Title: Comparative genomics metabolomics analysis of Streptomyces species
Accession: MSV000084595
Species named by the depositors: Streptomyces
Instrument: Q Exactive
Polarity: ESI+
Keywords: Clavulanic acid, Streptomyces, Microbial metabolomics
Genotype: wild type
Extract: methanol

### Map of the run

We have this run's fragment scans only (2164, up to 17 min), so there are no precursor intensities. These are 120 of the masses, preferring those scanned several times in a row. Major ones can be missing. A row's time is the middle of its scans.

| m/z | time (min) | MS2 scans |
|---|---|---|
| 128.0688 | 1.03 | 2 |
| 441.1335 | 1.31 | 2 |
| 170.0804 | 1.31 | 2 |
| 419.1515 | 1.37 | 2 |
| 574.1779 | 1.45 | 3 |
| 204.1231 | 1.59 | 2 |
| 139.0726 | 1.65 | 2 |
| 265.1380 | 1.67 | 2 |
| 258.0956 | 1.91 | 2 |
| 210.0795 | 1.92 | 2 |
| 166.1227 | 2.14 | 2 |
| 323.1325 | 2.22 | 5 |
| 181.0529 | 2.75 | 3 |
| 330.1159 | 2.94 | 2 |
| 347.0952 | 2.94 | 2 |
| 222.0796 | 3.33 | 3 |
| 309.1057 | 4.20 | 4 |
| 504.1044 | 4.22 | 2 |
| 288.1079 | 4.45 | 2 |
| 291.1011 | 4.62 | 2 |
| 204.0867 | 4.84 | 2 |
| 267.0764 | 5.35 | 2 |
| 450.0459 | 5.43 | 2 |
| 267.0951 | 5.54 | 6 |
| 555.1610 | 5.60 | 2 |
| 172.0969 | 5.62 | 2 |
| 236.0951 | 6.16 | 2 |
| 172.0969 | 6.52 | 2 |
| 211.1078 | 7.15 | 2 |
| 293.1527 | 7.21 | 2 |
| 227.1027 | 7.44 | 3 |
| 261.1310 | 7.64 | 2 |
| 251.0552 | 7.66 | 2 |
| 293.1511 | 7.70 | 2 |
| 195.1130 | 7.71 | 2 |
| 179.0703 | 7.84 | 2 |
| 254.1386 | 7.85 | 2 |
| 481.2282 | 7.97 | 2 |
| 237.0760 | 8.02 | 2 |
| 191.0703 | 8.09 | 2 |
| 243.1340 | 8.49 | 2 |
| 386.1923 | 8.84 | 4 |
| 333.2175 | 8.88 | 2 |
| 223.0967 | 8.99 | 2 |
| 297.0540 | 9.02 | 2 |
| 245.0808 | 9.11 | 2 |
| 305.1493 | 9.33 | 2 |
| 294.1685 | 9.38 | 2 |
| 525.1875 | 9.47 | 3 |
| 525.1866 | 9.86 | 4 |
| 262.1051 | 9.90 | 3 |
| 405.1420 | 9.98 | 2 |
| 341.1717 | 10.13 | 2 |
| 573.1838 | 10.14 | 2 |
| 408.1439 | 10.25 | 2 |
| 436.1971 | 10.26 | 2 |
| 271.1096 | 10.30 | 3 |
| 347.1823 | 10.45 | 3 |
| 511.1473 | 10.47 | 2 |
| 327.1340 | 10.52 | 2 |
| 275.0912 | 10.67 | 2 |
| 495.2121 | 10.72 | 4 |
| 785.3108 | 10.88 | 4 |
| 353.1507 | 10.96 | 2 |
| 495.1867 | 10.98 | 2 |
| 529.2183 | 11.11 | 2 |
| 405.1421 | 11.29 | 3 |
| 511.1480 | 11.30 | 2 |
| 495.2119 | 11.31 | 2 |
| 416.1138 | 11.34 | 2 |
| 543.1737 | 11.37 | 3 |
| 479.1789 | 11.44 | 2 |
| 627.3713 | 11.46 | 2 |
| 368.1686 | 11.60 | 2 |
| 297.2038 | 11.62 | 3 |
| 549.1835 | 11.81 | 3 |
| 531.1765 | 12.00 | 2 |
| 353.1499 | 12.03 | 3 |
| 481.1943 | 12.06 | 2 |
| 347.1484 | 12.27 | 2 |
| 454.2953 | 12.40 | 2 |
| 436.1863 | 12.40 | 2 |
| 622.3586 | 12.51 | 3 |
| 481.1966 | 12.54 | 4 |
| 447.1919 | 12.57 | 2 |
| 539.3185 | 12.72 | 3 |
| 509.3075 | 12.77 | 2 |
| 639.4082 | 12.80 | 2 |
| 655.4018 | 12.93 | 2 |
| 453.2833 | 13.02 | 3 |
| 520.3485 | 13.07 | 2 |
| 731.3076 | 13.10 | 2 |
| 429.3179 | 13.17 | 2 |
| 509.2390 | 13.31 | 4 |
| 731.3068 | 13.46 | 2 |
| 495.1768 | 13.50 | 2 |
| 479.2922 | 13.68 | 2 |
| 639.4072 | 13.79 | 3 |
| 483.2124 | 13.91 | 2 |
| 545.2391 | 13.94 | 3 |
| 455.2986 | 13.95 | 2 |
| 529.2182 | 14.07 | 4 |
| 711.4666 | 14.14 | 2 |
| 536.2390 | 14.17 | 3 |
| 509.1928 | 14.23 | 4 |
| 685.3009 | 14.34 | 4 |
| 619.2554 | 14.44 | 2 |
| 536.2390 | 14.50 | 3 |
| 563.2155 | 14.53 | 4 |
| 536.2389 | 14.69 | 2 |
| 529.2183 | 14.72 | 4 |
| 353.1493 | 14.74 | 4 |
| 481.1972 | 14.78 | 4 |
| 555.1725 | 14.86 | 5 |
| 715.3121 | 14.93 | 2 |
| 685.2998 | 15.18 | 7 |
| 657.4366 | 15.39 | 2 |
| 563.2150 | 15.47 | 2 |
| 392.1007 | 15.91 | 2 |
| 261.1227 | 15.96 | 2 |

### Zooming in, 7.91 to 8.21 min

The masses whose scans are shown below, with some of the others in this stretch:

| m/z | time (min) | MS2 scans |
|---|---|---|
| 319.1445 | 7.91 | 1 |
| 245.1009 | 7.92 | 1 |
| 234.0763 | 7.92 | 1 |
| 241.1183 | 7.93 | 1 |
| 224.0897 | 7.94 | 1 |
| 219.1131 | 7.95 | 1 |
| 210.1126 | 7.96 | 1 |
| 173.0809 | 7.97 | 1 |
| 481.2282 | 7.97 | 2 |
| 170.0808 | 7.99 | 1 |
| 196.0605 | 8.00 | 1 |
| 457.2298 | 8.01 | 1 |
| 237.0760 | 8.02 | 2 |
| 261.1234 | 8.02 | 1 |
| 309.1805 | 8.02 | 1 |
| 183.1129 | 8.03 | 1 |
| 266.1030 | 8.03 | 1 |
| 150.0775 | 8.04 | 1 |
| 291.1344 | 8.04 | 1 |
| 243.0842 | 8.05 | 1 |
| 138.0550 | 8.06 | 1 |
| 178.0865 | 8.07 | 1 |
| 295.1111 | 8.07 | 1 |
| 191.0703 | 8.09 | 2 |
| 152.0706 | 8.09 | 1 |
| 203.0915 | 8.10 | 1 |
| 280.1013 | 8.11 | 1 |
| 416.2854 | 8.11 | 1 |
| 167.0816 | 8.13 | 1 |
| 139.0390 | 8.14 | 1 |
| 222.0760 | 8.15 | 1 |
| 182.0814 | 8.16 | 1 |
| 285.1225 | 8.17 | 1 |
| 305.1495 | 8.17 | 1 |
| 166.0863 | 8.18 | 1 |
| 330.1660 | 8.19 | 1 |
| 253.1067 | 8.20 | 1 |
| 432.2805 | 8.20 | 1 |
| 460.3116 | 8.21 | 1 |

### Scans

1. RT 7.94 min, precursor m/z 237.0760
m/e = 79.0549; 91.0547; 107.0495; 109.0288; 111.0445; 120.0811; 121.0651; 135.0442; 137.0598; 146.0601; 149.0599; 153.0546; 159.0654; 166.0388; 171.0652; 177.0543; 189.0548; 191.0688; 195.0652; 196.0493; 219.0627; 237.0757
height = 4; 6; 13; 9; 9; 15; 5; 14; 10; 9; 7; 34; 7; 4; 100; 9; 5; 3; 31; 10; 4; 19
Formula C12H12O5 ([M+H]+), rings plus double bonds: 7. No structure assigned.
Peaks: 237.0757 C12H13O5+ (precursor) | 195.0652 C10H11O4+ (loss of C2H2O) | 189.0548 C11H9O3+ (loss of CH4O2) | 177.0543 C10H9O3+ (loss of C2H4O2) | 171.0652 C8H11O4+ (loss of C4H2O) | 153.0546 C8H9O3+ (loss of C4H4O2) | 149.0599 C9H9O2+ (loss of C3H4O3) | 137.0598 C8H9O2+ | 135.0442 C8H7O2+ | 121.0651 C8H9O+ | 111.0445 C6H7O2+ | 109.0288 C6H5O2+ | 107.0495 C7H7O+ | 91.0547 C7H7+

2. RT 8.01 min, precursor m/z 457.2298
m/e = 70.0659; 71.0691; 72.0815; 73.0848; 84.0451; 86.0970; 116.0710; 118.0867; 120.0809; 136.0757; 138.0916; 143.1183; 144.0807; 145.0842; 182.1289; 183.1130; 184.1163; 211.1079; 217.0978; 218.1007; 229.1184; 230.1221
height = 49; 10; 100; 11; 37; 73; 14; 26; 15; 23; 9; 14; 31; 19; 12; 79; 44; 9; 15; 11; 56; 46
Best ion formula, uncertain: C20H33N4O8+. Likely class: Carboxylic acids and derivatives. Another ion of the same compound would help confirm this.
Peaks: 229.1184 C10H17N2O4+ | 217.0978 C12H13N2O2+ | 211.1079 C10H15N2O3+ | 183.1130 C9H15N2O2+ | 182.1289 C9H16N3O+ | 144.0807 C10H10N+ | 143.1183 C7H15N2O+ | 138.0916 C8H12NO+ | 136.0757 C8H10NO+ | 120.0809 C8H10N+ | 118.0867 C5H12NO2+ | 116.0710 C5H10NO2+ | 86.0970 C5H12N+ | 84.0451 C4H6NO+ | 72.0815 C4H10N+ | 70.0659 C4H8N+

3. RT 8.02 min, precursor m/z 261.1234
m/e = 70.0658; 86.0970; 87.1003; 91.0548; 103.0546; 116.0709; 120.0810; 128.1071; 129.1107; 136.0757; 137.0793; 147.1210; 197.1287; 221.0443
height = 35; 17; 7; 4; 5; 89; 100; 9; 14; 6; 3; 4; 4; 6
[M+H]+ of C14H16N2O3; probably cyclo(tyrosyl-prolyl), O=C1NC(Cc2ccc(O)cc2)C(=O)N2CCCC12 or a near isomer.
Peaks: 136.0757 C8H10NO+ | 120.0810 C8H10N+ | 116.0709 C5H10NO2+ | 103.0546 C8H7+ | 86.0970 C5H12N+ | 70.0658 C4H8N+

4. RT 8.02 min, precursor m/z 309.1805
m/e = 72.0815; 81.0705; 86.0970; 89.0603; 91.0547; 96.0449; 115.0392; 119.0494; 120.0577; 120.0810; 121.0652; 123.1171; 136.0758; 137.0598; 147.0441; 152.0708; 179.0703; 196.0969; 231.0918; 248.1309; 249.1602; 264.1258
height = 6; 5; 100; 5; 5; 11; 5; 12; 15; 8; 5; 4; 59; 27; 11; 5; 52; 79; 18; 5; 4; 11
C16H25N2O4+; most likely C16H24N2O4 as [M+H]+. No structure assigned. Likely class: Carboxylic acids and derivatives.
Peaks: 196.0969 C10H14NO3+ | 179.0703 C10H11O3+ | 152.0708 C8H10NO2+ | 147.0441 C9H7O2+ | 137.0598 C8H9O2+ | 136.0758 C8H10NO+ | 123.1171 C9H15+ | 121.0652 C8H9O+ | 120.0810 C8H10N+ | 120.0577 C8H8O+• | 119.0494 C8H7O+ | 115.0392 C5H7O3+ | 96.0449 C5H6NO+ | 91.0547 C7H7+ | 86.0970 C5H12N+ | 81.0705 C6H9+ | 72.0815 C4H10N+

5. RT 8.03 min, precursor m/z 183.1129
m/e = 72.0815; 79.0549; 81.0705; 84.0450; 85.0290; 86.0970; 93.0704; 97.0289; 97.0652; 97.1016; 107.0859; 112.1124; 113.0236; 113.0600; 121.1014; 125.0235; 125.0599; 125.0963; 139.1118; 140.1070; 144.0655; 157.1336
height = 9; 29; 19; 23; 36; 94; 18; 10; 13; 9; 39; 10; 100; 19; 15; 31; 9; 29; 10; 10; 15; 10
Best ion formula, uncertain: C9H15N2O2+. May be an in-source fragment.
Peaks: 140.1070 C8H14NO+ (loss of HNCO) | 125.0963 C8H13O+ (loss of CH2N2O) | 125.0599 C7H9O2+ (loss of C2H6N2) | 113.0600 C6H9O2+ (loss of C3H6N2) | 112.1124 C7H14N+ (loss of C2HNO2) | 107.0859 C8H11+ (loss of CH4N2O2) | 97.1016 C7H13+ (loss of C2H2N2O2) | 97.0652 C6H9O+ (loss of C3H6N2O) | 97.0289 C5H5O2+ (loss of C4H10N2) | 93.0704 C7H9+ (loss of C2H6N2O2) | 86.0970 C5H12N+ (loss of C4H3NO2) | 85.0290 C4H5O2+ (loss of C5H10N2) | 84.0450 C4H6NO+ (loss of C5H9NO) | 81.0705 C6H9+ | 79.0549 C6H7+ | 72.0815 C4H10N+

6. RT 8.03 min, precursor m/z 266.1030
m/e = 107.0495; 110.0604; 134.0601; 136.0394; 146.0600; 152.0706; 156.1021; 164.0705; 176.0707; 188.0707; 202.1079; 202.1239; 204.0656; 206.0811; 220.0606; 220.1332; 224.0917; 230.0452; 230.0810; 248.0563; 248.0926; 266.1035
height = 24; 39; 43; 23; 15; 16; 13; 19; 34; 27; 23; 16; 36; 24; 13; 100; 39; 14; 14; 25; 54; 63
Best ion formula, uncertain: C13H16NO5+. This scan alone may not settle the call.
Peaks: 266.1035 C13H16NO5+ (precursor) | 248.0926 C13H14NO4+ (loss of H2O) | 230.0810 C13H12NO3+ (loss of 2 H2O) | 224.0917 C11H14NO4+ (loss of C2H2O) | 220.0606 C11H10NO4+ (loss of C2H6O) | 206.0811 C11H12NO3+ (loss of C2H4O2) | 204.0656 C11H10NO3+ (loss of C2H6O2) | 188.0707 C11H10NO2+ (loss of C2H6O3) | 176.0707 C10H10NO2+ (loss of C3H6O3) | 164.0705 C9H10NO2+ | 152.0706 C8H10NO2+ | 146.0600 C9H8NO+ | 136.0394 C7H6NO2+ | 134.0601 C8H8NO+ | 110.0604 C6H8NO+ | 107.0495 C7H7O+

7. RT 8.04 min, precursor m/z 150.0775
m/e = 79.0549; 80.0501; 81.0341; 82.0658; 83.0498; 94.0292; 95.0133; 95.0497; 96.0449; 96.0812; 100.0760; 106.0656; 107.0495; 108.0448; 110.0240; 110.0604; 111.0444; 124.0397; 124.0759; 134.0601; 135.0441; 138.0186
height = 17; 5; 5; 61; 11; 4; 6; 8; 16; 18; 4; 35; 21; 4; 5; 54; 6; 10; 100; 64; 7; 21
Composition C6H8N5+; not identified further. This scan alone may not settle the call. Much of the strong signal is not assigned to this ion.

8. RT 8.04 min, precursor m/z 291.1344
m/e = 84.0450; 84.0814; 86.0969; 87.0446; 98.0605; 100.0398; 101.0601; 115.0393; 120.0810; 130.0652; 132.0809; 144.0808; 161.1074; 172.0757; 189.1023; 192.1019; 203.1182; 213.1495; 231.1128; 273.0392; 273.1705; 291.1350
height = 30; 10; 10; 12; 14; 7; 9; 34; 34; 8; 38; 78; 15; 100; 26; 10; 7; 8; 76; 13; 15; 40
C15H19N2O4+; most likely C15H18N2O4 as [M+H]+. No structure assigned. This scan alone may not settle the call.
Peaks: 291.1350 C15H19N2O4+ (precursor) | 231.1128 C13H15N2O2+ (loss of C2H4O2) | 203.1182 C12H15N2O+ (loss of C3H4O3) | 192.1019 C11H14NO2+ (loss of C4H5NO2) | 189.1023 C11H13N2O+ | 172.0757 C11H10NO+ | 161.1074 C10H13N2+ | 144.0808 C10H10N+ | 132.0809 C9H10N+ | 130.0652 C9H8N+ | 120.0810 C8H10N+ | 115.0393 C5H7O3+ | 101.0601 C5H9O2+ | 100.0398 C4H6NO2+ | 98.0605 C5H8NO+ | 87.0446 C4H7O2+ | 86.0969 C5H12N+ | 84.0814 C5H10N+ | 84.0450 C4H6NO+

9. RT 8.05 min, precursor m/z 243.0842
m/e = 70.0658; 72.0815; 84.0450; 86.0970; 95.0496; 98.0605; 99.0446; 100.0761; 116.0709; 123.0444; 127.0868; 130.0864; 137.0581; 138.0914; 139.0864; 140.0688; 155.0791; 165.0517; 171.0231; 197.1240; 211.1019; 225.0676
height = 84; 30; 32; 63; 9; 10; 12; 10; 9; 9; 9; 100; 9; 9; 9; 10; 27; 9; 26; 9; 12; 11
Fragments with one fitting formula: 138.0914 C8H12NO+, 127.0868 C6H11N2O+, 100.0761 C5H10NO+, 99.0446 C5H7O2+, 98.0605 C5H8NO+, 84.0450 C4H6NO+.

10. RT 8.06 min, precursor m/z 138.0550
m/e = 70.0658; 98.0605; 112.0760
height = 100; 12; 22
Composition C7H8NO2+; not identified further.

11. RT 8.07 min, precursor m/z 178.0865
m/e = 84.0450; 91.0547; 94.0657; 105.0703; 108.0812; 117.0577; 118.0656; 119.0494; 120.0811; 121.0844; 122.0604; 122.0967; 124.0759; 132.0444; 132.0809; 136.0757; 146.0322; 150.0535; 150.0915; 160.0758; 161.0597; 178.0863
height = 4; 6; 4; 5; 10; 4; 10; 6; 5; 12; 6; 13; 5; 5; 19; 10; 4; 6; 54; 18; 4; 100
Composition C10H12NO2+; not identified further.
Peaks: 178.0863 C10H12NO2+ (precursor) | 161.0597 C10H9O2+ (loss of NH3) | 160.0758 C10H10NO+ (loss of H2O) | 150.0915 C9H12NO+ (loss of CO) | 136.0757 C8H10NO+ (loss of C2H2O) | 132.0809 C9H10N+ (loss of CH2O2) | 132.0444 C8H6NO+ (loss of C2H6O) | 124.0759 C7H10NO+ (loss of C3H2O) | 122.0967 C8H12N+ (loss of C2O2) | 122.0604 C7H8NO+ (loss of C3H4O) | 120.0811 C8H10N+ (loss of C2H2O2) | 119.0494 C8H7O+ (loss of C2H5NO) | 118.0656 C8H8N+ (loss of C2H4O2) | 108.0812 C7H10N+ (loss of C3H2O2) | 105.0703 C8H9+ (loss of C2H3NO2) | 94.0657 C6H8N+ (loss of C4H4O2) | 91.0547 C7H7+ (loss of C3H5NO2) | 84.0450 C4H6NO+ (loss of C6H6O)

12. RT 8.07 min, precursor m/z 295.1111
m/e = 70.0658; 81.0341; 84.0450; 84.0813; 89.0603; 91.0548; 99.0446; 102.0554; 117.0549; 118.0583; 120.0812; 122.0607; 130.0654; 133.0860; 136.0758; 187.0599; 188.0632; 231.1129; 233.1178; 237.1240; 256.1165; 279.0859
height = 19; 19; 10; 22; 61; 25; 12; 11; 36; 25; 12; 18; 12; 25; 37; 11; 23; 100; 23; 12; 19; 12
Best ion formula, uncertain: C14H19N2O3S+. The call may need more than this one scan.
Peaks: 237.1240 C12H17N2O3+ (loss of C2H2S) | 231.1129 C13H15N2O2+ (loss of CH4OS) | 136.0758 C8H10NO+ | 130.0654 C9H8N+ | 122.0607 C7H8NO+ | 120.0812 C8H10N+ | 117.0549 C5H9O3+ | 102.0554 C4H8NO2+ | 99.0446 C5H7O2+ | 91.0548 C7H7+ | 84.0813 C5H10N+ | 84.0450 C4H6NO+ | 81.0341 C5H5O+ | 70.0658 C4H8N+

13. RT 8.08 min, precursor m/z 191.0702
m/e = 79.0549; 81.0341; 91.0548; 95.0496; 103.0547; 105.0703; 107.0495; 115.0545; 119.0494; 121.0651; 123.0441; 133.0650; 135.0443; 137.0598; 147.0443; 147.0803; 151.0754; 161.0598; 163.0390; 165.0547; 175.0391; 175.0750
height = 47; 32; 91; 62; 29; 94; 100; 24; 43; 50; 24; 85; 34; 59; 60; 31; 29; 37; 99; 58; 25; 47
Composition C11H11O3+; not identified further.
Peaks: 175.0391 C10H7O3+ (loss of CH4) | 165.0547 C9H9O3+ (loss of C2H2) | 163.0390 C9H7O3+ (loss of C2H4) | 161.0598 C10H9O2+ (loss of CH2O) | 147.0803 C10H11O+ (loss of CO2) | 147.0443 C9H7O2+ (loss of C2H4O) | 137.0598 C8H9O2+ (loss of C3H2O) | 135.0443 C8H7O2+ (loss of C3H4O) | 133.0650 C9H9O+ (loss of C2H2O2) | 123.0441 C7H7O2+ (loss of C4H4O) | 121.0651 C8H9O+ (loss of C3H2O2) | 119.0494 C8H7O+ (loss of C3H4O2) | 115.0545 C9H7+ (loss of C2H4O3) | 107.0495 C7H7O+ (loss of C4H4O2) | 105.0703 C8H9+ (loss of C3H2O3) | 103.0547 C8H7+ (loss of C3H4O3) | 95.0496 C6H7O+ (loss of C5H4O2) | 91.0548 C7H7+ | 81.0341 C5H5O+ | 79.0549 C6H7+

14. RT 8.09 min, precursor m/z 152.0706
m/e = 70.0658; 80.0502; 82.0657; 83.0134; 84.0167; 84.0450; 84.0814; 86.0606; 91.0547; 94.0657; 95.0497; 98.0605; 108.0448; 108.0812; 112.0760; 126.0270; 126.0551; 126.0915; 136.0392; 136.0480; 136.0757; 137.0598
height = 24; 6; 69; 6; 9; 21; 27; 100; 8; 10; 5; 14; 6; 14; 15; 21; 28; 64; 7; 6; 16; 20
Composition C8H10NO2+; not identified further.
Peaks: 136.0392 C7H6NO2+ (loss of CH4) | 126.0551 C6H8NO2+ (loss of C2H2) | 108.0812 C7H10N+ (loss of CO2) | 108.0448 C6H6NO+ (loss of C2H4O) | 98.0605 C5H8NO+ (loss of C3H2O) | 95.0497 C6H7O+ (loss of C2H3NO) | 94.0657 C6H8N+ (loss of C2H2O2) | 91.0547 C7H7+ (loss of CH3NO2) | 86.0606 C4H8NO+ (loss of C4H2O) | 84.0450 C4H6NO+ (loss of C4H4O) | 83.0134 C4H3O2+ (loss of C4H7N) | 82.0657 C5H8N+ (loss of C3H2O2) | 80.0502 C5H6N+ (loss of C3H4O2) | 70.0658 C4H8N+ (loss of C4H2O2)

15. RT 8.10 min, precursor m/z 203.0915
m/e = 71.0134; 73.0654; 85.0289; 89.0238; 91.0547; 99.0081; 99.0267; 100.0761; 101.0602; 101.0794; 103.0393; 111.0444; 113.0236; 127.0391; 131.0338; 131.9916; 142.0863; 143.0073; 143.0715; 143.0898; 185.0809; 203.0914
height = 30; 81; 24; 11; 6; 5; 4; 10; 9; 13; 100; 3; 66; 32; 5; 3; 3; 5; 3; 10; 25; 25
Composition C9H15O5+; not identified further.
Peaks: 203.0914 C9H15O5+ (precursor) | 185.0809 C9H13O4+ (loss of H2O) | 131.0338 C5H7O4+ (loss of C4H8O) | 127.0391 C6H7O3+ (loss of C3H8O2) | 113.0236 C5H5O3+ (loss of C4H10O2) | 103.0393 C4H7O3+ | 101.0602 C5H9O2+ | 99.0081 C4H3O3+ | 91.0547 C7H7+ | 89.0238 C3H5O3+ | 85.0289 C4H5O2+ | 73.0654 C4H9O+ | 71.0134 C3H3O2+

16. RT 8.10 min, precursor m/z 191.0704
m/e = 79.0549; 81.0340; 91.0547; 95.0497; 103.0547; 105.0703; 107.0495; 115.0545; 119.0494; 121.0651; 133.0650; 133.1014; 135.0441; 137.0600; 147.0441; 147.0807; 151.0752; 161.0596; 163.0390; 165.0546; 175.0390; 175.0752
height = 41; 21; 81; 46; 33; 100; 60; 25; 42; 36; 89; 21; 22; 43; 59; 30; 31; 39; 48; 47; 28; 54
Composition C11H11O3+; not identified further.
Peaks: 175.0390 C10H7O3+ (loss of CH4) | 165.0546 C9H9O3+ (loss of C2H2) | 163.0390 C9H7O3+ (loss of C2H4) | 161.0596 C10H9O2+ (loss of CH2O) | 147.0807 C10H11O+ (loss of CO2) | 147.0441 C9H7O2+ (loss of C2H4O) | 137.0600 C8H9O2+ (loss of C3H2O) | 135.0441 C8H7O2+ (loss of C3H4O) | 133.0650 C9H9O+ (loss of C2H2O2) | 121.0651 C8H9O+ (loss of C3H2O2) | 119.0494 C8H7O+ (loss of C3H4O2) | 115.0545 C9H7+ (loss of C2H4O3) | 107.0495 C7H7O+ (loss of C4H4O2) | 105.0703 C8H9+ (loss of C3H2O3) | 103.0547 C8H7+ (loss of C3H4O3) | 95.0497 C6H7O+ (loss of C5H4O2) | 91.0547 C7H7+ | 81.0340 C5H5O+ | 79.0549 C6H7+

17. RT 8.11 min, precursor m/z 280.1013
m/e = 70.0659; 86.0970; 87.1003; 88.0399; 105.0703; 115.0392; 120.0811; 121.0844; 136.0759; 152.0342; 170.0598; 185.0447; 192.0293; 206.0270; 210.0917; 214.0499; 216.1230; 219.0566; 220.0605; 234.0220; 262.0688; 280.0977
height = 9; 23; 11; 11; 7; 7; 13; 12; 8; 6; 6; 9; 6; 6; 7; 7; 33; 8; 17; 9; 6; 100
Fragments with one fitting formula: 152.0342 C7H6NO3+, 136.0759 C8H10NO+, 120.0811 C8H10N+, 115.0392 C5H7O3+, 105.0703 C8H9+, 88.0399 C3H6NO2+, 86.0970 C5H12N+.

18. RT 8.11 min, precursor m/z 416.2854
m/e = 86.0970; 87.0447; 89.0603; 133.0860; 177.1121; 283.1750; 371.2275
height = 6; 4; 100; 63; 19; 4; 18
C18H42NO9+; most likely C18H38O9 as [M+NH4]+. No structure assigned. Likely class: Organooxygen compounds.
Possible structures for C18H38O9 [M+NH4]+ (probability): 3,6,9,12,15,18,21,24-octaoxahexacosan-1-ol, CCOCCOCCOCCOCCOCCOCCOCCOCCO, p=41% | none of these, p=59%
Peaks: 371.2275 C16H35O9+ (loss of C2H7N) | 283.1750 C12H27O7+ | 177.1121 C8H17O4+ | 133.0860 C6H13O3+ | 89.0603 C4H9O2+ | 87.0447 C4H7O2+

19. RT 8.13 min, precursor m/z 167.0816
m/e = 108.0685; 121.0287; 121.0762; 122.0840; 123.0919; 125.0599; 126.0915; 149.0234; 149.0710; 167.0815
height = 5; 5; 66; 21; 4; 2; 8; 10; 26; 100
C8H11N2O2+; most likely C8H10N2O2 as [M+H]+. No structure assigned.
Peaks: 167.0815 C8H11N2O2+ (precursor) | 149.0710 C8H9N2O+ (loss of H2O) | 123.0919 C7H11N2+ (loss of CO2) | 122.0840 C7H10N2+• | 121.0762 C7H9N2+ (loss of CH2O2) | 121.0287 C7H5O2+ (loss of CH6N2)

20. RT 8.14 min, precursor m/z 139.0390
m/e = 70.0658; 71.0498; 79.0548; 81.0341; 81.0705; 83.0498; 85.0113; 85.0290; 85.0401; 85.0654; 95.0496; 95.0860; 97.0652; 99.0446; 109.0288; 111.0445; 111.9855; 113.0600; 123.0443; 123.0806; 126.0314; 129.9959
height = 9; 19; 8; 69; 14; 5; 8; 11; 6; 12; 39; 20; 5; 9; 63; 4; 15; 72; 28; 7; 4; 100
Composition C7H7O3+; not identified further. Much of the strong signal is not assigned to this ion.

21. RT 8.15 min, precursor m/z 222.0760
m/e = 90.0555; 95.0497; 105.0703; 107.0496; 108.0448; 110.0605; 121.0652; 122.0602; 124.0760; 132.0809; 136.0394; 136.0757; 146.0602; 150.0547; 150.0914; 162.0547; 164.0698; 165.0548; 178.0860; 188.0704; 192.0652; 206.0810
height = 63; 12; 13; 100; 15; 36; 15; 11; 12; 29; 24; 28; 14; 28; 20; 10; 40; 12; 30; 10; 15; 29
Best ion formula, uncertain: C11H12NO4+.
Peaks: 192.0652 C10H10NO3+ (loss of CH2O) | 178.0860 C10H12NO2+ (loss of CO2) | 165.0548 C9H9O3+ (loss of C2H3NO) | 162.0547 C9H8NO2+ (loss of C2H4O2) | 150.0914 C9H12NO+ (loss of C2O3) | 150.0547 C8H8NO2+ (loss of C3H4O2) | 146.0602 C9H8NO+ (loss of C2H4O3) | 136.0757 C8H10NO+ (loss of C3H2O3) | 136.0394 C7H6NO2+ (loss of C4H6O2) | 132.0809 C9H10N+ (loss of C2H2O4) | 124.0760 C7H10NO+ (loss of C4H2O3) | 122.0602 C7H8NO+ | 121.0652 C8H9O+ | 110.0605 C6H8NO+ | 108.0448 C6H6NO+ | 107.0496 C7H7O+ | 105.0703 C8H9+ | 95.0497 C6H7O+ | 90.0555 C3H8NO2+

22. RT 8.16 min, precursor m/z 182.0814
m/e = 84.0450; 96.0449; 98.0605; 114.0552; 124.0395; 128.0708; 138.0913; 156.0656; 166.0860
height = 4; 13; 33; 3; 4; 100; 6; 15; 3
Composition C9H12NO3+; not identified further.
Peaks: 156.0656 C7H10NO3+ (loss of C2H2) | 138.0913 C8H12NO+ (loss of CO2) | 128.0708 C6H10NO2+ (loss of C3H2O) | 98.0605 C5H8NO+ (loss of C4H4O2) | 96.0449 C5H6NO+ (loss of C4H6O2) | 84.0450 C4H6NO+ (loss of C5H6O2)

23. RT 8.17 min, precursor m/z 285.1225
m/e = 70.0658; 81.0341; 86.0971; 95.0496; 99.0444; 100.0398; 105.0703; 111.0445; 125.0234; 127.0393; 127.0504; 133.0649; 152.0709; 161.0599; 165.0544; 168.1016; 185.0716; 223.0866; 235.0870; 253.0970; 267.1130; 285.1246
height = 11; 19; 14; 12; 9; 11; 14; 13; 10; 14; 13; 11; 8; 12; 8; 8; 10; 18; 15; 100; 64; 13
Best ion formula, uncertain: C16H17N2O3+. Another ion of the same compound would help confirm this.
Peaks: 285.1246 C16H17N2O3+ (precursor) | 267.1130 C16H15N2O2+ (loss of H2O) | 253.0970 C15H13N2O2+ (loss of CH4O) | 235.0870 C15H11N2O+ | 223.0866 C14H11N2O+ (loss of C2H6O2) | 185.0716 C11H9N2O+ | 165.0544 C9H9O3+ | 161.0599 C10H9O2+ | 152.0709 C8H10NO2+ | 133.0649 C9H9O+ | 127.0504 C5H7N2O2+ | 127.0393 C6H7O3+ | 125.0234 C6H5O3+ | 111.0445 C6H7O2+ | 105.0703 C8H9+ | 100.0398 C4H6NO2+ | 99.0444 C5H7O2+ | 95.0496 C6H7O+ | 81.0341 C5H5O+ | 70.0658 C4H8N+

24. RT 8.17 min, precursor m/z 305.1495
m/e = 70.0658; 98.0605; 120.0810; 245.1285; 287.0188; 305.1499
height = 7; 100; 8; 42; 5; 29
Composition C16H21N2O4+; not identified further. Likely class: Carboxylic acids and derivatives.
Possible structures (probability): CNC(CCC(=O)O)C(=O)NC(Cc1ccccc1)C(=O)OC as [M+H-H2O]+, p=9% | COC(=O)C(Cc1ccccc1)NC(=O)C1CCCN1C=O as [M+H]+, p=9% | COC(=O)C(Cc1ccccc1)NC(=O)C1CCC(=O)N1C as [M+H]+ (in silico), p=6% | none of these, p=76%
Peaks: 305.1499 C16H21N2O4+ (precursor) | 245.1285 C14H17N2O2+ (loss of C2H4O2) | 120.0810 C8H10N+ | 98.0605 C5H8NO+ | 70.0658 C4H8N+

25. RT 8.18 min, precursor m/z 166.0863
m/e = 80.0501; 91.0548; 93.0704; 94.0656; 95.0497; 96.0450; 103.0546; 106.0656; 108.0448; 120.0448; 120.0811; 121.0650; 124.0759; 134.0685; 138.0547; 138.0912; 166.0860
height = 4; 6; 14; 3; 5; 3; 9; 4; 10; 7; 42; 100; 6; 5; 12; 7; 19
Composition C9H12NO2+; not identified further.
Peaks: 166.0860 C9H12NO2+ (precursor) | 138.0912 C8H12NO+ (loss of CO) | 138.0547 C7H8NO2+ (loss of C2H4) | 124.0759 C7H10NO+ (loss of C2H2O) | 121.0650 C8H9O+ (loss of CH3NO) | 120.0811 C8H10N+ (loss of CH2O2) | 120.0448 C7H6NO+ (loss of C2H6O) | 108.0448 C6H6NO+ (loss of C3H6O) | 106.0656 C7H8N+ (loss of C2H4O2) | 103.0546 C8H7+ (loss of CH5NO2) | 95.0497 C6H7O+ (loss of C3H5NO) | 93.0704 C7H9+ (loss of C2H3NO2) | 91.0548 C7H7+ (loss of C2H5NO2) | 80.0501 C5H6N+ (loss of C4H6O2)

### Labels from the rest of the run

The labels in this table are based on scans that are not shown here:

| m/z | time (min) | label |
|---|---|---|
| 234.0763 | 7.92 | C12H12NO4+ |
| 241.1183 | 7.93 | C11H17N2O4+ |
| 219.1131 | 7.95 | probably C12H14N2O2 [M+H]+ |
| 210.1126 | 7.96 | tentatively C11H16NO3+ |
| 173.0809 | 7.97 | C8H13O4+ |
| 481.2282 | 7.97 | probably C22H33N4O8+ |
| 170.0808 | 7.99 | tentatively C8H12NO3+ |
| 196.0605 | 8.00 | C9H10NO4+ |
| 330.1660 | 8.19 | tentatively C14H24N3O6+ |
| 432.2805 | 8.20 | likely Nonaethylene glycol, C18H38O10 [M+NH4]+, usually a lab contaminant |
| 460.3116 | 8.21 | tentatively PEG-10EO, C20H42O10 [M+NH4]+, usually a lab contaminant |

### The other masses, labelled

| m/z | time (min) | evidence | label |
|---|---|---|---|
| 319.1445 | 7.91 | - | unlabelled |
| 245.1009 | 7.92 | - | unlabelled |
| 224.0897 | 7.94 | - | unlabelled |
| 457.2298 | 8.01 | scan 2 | tentatively C20H33N4O8+ |
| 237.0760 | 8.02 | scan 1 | probably C12H12O5 [M+H]+ |
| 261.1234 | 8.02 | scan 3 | likely cyclo(tyrosyl-prolyl) or an isomer, C14H16N2O3 [M+H]+ |
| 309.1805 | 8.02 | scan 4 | probably C16H24N2O4 [M+H]+ |
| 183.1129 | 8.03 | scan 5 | tentatively C9H15N2O2+ |
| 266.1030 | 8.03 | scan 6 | tentatively C13H16NO5+ |
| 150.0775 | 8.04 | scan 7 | probably C6H8N5+ (the spectrum may be mixed) |
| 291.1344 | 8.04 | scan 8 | probably C15H18N2O4 [M+H]+ |
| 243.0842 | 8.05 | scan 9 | unlabelled |
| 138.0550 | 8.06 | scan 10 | C7H8NO2+ |
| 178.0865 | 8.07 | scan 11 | C10H12NO2+ |
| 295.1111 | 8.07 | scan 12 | tentatively C14H19N2O3S+ |
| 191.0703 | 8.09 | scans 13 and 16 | C11H11O3+ |
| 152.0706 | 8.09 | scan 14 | C8H10NO2+ |
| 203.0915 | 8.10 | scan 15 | C9H15O5+ |
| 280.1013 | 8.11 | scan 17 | unlabelled |
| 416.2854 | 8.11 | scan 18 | probably C18H38O9 [M+NH4]+ |
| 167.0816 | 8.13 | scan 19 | probably C8H10N2O2 [M+H]+ |
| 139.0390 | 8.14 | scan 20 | probably C7H7O3+ (the spectrum may be mixed) |
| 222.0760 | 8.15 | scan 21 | tentatively C11H12NO4+ |
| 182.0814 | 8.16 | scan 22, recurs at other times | C9H12NO3+ (perhaps background, or a peak's tail) |
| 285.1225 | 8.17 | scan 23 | tentatively C16H17N2O3+ |
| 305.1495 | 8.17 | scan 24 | C16H21N2O4+ |
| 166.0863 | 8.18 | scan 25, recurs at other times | C9H12NO2+ (perhaps background, or a peak's tail) |
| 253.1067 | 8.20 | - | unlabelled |